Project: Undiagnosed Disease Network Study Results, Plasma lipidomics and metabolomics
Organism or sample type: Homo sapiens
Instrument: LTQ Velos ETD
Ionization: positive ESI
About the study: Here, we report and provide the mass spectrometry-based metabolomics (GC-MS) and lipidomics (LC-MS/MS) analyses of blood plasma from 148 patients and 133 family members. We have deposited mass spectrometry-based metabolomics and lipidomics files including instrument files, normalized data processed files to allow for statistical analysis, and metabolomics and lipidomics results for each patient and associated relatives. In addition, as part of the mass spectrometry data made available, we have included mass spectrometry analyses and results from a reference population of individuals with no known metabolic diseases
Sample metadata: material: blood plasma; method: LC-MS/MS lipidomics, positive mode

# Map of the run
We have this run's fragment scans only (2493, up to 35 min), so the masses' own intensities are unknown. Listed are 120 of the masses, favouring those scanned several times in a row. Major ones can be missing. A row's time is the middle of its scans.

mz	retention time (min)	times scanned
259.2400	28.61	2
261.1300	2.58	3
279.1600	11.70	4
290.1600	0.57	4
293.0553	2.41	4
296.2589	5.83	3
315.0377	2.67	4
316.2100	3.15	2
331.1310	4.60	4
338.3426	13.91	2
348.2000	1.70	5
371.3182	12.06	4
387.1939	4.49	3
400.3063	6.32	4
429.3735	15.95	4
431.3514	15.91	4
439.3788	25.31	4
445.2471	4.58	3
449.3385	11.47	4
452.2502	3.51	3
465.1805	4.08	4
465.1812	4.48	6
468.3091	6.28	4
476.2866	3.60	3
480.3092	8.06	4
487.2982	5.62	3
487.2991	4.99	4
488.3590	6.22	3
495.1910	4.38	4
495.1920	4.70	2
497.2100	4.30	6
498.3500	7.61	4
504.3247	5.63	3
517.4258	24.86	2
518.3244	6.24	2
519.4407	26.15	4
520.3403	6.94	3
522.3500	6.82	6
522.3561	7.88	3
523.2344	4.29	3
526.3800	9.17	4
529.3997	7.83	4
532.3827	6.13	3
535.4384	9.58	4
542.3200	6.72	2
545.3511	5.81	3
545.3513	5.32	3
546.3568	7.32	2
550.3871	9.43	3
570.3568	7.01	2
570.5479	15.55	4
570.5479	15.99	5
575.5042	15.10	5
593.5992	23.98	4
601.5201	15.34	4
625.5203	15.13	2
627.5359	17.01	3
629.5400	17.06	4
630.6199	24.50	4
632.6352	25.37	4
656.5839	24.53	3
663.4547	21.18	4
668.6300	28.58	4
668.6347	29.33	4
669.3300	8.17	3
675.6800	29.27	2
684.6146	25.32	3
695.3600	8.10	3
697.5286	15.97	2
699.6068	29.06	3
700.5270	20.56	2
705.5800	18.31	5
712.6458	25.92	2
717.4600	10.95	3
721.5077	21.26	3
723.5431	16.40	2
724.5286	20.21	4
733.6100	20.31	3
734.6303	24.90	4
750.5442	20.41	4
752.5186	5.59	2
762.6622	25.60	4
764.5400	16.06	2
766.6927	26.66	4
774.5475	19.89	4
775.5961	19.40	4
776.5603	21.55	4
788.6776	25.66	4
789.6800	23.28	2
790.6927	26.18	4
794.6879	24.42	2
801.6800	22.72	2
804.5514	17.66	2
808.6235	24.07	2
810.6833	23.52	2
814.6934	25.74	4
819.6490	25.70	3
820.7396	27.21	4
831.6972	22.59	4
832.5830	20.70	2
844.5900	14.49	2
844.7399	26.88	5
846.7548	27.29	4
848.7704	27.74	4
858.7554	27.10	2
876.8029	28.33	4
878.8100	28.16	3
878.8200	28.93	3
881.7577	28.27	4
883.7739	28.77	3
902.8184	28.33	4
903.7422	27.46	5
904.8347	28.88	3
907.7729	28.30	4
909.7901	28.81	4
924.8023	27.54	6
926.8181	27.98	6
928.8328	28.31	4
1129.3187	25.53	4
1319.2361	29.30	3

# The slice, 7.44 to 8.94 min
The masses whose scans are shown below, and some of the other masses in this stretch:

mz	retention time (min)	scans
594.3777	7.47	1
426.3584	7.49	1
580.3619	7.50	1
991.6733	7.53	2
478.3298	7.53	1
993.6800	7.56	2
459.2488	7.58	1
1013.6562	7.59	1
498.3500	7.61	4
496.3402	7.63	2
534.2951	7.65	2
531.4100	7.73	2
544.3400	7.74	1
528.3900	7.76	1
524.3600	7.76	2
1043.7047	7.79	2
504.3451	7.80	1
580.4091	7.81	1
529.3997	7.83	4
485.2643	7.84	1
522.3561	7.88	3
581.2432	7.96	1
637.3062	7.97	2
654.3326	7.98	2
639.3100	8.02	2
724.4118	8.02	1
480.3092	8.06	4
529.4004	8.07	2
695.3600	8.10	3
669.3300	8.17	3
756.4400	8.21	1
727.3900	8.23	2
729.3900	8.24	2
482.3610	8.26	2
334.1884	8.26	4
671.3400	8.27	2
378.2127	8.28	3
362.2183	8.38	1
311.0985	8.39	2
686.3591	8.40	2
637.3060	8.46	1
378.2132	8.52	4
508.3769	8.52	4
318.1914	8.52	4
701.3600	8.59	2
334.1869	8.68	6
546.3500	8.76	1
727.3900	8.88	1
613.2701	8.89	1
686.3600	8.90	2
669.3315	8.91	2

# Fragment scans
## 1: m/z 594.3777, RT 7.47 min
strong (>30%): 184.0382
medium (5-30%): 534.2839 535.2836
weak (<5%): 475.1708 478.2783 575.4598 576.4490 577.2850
Composition C29H57NO9P+; not identified further. A better scan would help confirm this.

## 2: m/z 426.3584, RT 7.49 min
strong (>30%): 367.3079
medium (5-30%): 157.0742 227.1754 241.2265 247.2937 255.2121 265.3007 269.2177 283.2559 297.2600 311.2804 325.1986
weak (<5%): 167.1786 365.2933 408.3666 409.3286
Tentative composition C25H48NO4+.

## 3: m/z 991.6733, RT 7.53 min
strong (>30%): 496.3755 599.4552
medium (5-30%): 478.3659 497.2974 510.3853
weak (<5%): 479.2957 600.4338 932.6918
Composition C48H101N2O14P2+; not identified further. A better scan would help confirm this.

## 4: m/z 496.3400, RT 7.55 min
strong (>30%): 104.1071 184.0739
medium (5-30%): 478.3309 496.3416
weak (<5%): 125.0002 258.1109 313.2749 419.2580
LPC 16:0, C24H50NO7P, [M+H]+; lysophosphatidylcholine by its class-specific fragments. The spectrum gives chain length, not branching or attachment site.

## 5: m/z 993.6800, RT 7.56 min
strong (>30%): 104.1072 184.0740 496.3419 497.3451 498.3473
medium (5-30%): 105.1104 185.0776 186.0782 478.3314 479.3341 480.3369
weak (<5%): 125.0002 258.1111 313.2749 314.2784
Composition C48H101N2O14P2+; not identified further. What was isolated is the M+2 isotope of that ion.

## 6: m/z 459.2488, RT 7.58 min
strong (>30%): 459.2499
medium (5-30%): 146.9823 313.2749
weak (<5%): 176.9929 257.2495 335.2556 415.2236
Fragments: 313.2749 C19H37O3+, 146.9823 C2H5NaO4P+. [M+Na]+ of C21H41O7P; a weak lead is C=COP(=O)(O)OCC(O)COC(=O)CCCCCCCCCCCCCCC or something close to it. Likely class: Glycerophospholipids.
Candidates for C21H41O7P [M+Na]+, with the chance of each: 0.25 C=COP(=O)(O)OCC(O)COC(=O)CCCCCCCCCCCCCCC | 0.10 CCCCCCCCCCCCCCCC(=O)OCC(O)COP1(=O)OCCO1 (in silico) | 0.65 none of these

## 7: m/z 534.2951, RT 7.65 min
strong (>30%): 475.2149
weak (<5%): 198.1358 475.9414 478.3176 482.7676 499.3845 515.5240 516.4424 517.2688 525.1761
Comes out with scan 4, and together they fit one molecule, C24H50NO7P, as [M+H]+ there and [M+K]+ here. The ion is then C24H50KNO7P+.

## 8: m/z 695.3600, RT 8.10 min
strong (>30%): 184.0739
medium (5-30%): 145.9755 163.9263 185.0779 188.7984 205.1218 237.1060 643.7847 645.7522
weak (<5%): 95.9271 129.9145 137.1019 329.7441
Tentative composition C35H57N2O8P2+. This ion alone may not settle the call.

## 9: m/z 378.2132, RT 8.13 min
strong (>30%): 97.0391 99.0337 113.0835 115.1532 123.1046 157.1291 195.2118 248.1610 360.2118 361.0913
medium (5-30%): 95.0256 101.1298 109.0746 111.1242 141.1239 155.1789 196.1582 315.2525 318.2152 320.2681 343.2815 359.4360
Tentative composition C17H32NO8+. A better scan would help confirm this.

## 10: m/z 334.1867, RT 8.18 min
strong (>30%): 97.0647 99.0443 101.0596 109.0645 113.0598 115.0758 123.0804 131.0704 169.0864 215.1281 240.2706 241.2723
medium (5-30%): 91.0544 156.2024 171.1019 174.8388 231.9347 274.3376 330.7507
Tentative composition C15H28NO7+. The call may need more than this one scan.

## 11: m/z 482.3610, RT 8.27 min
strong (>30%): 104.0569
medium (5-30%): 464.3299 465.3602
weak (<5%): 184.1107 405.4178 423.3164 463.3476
Tentative composition C24H53NO6P+. A better scan would help confirm this. Some main peaks are unassigned, so the spectrum may be mixed.

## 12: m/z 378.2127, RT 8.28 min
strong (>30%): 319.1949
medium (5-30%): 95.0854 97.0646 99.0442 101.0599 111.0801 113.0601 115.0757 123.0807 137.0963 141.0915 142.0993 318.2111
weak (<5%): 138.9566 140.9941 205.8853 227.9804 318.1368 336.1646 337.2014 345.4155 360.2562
Tentative composition C17H32NO8+. A better scan would help confirm this.

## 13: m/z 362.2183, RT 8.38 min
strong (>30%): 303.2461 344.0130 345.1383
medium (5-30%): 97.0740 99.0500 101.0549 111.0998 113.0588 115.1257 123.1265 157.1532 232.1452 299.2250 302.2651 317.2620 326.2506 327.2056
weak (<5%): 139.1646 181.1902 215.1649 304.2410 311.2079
Composition C17H32NO7+; not identified further. A better scan would help confirm this.

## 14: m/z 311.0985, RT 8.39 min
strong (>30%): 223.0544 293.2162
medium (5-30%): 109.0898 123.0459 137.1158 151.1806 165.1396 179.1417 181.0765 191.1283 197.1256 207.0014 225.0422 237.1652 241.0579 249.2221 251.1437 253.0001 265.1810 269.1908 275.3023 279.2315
Likely siloxane background ion. A better scan would help confirm this.

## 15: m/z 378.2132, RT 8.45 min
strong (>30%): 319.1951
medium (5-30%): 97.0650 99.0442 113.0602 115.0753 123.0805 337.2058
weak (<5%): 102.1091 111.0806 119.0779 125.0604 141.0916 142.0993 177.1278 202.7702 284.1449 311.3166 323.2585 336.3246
By mass alone: 123.0805 C8H11O+, 113.0602 C6H9O2+, 99.0442 C5H7O2+, 97.0650 C6H9O+.

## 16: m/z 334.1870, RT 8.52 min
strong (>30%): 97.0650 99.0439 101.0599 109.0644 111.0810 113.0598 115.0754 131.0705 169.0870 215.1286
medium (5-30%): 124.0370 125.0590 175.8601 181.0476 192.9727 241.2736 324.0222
Tentative composition C15H28NO7+. A better scan would help confirm this.

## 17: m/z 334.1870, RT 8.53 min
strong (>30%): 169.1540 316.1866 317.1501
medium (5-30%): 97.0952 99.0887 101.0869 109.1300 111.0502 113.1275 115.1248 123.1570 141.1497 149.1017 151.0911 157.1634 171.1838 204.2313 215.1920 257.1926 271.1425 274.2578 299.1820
Tentative composition C15H28NO7+. A better scan would help confirm this. Some main peaks are unassigned, so the spectrum may be mixed.

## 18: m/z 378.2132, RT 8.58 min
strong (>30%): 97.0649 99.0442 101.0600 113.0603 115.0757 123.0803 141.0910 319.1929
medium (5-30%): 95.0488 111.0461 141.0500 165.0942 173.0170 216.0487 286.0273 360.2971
Tentative composition C17H32NO8+. The call may need more than this one scan.

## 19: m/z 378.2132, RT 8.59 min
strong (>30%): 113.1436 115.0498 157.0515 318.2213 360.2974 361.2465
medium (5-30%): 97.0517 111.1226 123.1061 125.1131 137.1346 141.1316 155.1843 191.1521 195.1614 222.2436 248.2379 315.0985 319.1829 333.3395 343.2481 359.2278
By mass alone: 115.0498 C4H7N2O2+.

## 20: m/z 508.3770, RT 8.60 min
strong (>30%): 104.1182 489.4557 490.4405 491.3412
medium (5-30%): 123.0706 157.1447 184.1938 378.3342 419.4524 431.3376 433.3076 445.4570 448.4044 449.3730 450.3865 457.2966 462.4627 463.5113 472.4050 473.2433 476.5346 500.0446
Tentative composition C26H55NO6P+. A better scan would help confirm this.

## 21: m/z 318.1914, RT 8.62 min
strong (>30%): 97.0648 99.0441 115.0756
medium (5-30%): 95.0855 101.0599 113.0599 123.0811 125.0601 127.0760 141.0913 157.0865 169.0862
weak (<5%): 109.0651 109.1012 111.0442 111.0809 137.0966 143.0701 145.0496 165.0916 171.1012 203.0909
Likely formula C15H24O6 ([M+NH4]+, ion C15H28NO6+).
Candidates for C15H24O6 [M+NH4]+, with the chance of each: 0.11 CC=COC1C(C2COC(C)(C)O2)OC2OC(C)(C)OC21 | 0.89 none of these

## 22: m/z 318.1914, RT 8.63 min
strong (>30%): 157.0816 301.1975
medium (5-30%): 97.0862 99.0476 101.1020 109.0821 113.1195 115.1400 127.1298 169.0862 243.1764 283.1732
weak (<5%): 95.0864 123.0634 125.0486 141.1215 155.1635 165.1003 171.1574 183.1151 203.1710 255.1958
Composition C15H28NO6+; not identified further. A better scan would help confirm this. Some main peaks are unassigned, so the spectrum may be mixed.

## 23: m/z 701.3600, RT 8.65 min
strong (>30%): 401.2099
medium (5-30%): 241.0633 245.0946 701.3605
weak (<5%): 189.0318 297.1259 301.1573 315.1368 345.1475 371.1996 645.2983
Peaks explained: 401.2099 C20H34O6P+, 245.0946 C11H18O4P+, 241.0633 C11H14O4P+, 189.0318 C7H10O4P+. Tentative composition C35H59O10P2+.

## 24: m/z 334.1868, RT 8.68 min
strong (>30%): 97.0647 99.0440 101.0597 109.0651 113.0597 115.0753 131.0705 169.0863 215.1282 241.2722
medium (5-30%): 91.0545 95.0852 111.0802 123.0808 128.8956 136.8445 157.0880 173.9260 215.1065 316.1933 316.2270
Composition C15H28NO7+; not identified further. A better scan would help confirm this.

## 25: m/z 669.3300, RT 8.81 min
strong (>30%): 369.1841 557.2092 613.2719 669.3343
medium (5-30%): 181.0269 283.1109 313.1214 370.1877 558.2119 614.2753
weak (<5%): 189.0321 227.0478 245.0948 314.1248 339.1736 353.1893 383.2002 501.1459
Level 4: C36H41FN8O4 | [M+H]+.

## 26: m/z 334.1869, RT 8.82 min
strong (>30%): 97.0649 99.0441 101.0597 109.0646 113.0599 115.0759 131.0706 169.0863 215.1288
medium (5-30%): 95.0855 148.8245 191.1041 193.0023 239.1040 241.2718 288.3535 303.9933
Likely formula C15H24O7 ([M+NH4]+, ion C15H28NO7+). A better scan would help confirm this.

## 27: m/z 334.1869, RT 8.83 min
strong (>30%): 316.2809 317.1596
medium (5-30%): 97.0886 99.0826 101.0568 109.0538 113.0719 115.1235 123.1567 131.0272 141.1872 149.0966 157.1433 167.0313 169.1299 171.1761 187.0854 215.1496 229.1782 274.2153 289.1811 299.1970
Mass differences fit NH3 to 317.1596. Tentative composition C15H28NO7+. A better scan would help confirm this.

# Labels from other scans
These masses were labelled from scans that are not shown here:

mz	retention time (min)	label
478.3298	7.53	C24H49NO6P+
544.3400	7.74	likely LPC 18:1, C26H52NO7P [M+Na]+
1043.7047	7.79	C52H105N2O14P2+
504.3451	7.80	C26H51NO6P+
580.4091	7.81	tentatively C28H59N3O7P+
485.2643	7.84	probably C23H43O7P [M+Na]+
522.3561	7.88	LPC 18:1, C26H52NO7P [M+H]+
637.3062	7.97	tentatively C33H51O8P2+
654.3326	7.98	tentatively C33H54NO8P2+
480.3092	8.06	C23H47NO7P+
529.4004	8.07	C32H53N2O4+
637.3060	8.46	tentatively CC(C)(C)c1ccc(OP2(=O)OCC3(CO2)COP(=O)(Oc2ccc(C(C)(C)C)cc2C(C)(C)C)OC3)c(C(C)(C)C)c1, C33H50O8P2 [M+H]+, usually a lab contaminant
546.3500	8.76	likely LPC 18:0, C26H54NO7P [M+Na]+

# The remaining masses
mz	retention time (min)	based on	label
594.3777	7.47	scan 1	probably C29H57NO9P+
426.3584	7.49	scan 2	tentatively C25H48NO4+
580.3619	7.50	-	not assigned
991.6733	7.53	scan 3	probably C48H101N2O14P2+
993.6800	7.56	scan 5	perhaps an isotope peak of C48H101N2O14P2+
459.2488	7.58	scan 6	tentatively C=COP(=O)(O)OCC(O)COC(=O)CCCCCCCCCCCCCCC or an isomer, C21H41O7P [M+Na]+
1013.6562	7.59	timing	probably [2M+Na]+ of the molecule that gives 496.3402 (LPC 16:0)
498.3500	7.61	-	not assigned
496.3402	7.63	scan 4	LPC 16:0, C24H50NO7P [M+H]+
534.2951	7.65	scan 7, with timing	probably [M+K]+ of the molecule that gives 496.3402 (LPC 16:0)
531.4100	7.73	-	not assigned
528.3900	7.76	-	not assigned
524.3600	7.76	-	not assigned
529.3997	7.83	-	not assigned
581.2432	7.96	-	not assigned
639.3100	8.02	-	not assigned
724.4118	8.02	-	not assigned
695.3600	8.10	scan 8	tentatively C35H57N2O8P2+
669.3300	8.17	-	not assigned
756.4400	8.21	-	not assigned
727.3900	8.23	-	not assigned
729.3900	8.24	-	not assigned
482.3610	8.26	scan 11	tentatively C24H53NO6P+ (the spectrum may be mixed)
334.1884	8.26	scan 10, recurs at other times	tentatively C15H28NO7+ (perhaps background, or a peak's tail)
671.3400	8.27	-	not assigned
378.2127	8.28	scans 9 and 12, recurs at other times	tentatively C17H32NO8+ (perhaps background, or a peak's tail)
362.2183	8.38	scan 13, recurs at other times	probably C17H32NO7+ (perhaps background, or a peak's tail)
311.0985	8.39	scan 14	probably a siloxane background ion
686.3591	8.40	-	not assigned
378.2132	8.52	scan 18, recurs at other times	tentatively C17H32NO8+ (perhaps background, or a peak's tail)
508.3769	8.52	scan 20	tentatively C26H55NO6P+
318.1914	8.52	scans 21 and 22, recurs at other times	probably C15H24O6 [M+NH4]+ (perhaps background, or a peak's tail)
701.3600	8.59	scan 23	tentatively C35H59O10P2+
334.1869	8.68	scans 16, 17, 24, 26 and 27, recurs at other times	probably C15H24O7 [M+NH4]+ (perhaps background, or a peak's tail)
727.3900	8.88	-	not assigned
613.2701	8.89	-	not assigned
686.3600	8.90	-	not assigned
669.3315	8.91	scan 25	probably C36H41FN8O4 [M+H]+

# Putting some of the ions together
- At 7.63 min, 3 masses probably come from one molecule, LPC 16:0 (C24H50NO7P): 496.3402 [M+H]+, 534.2951 [M+K]+ and 1013.6562 [2M+Na]+.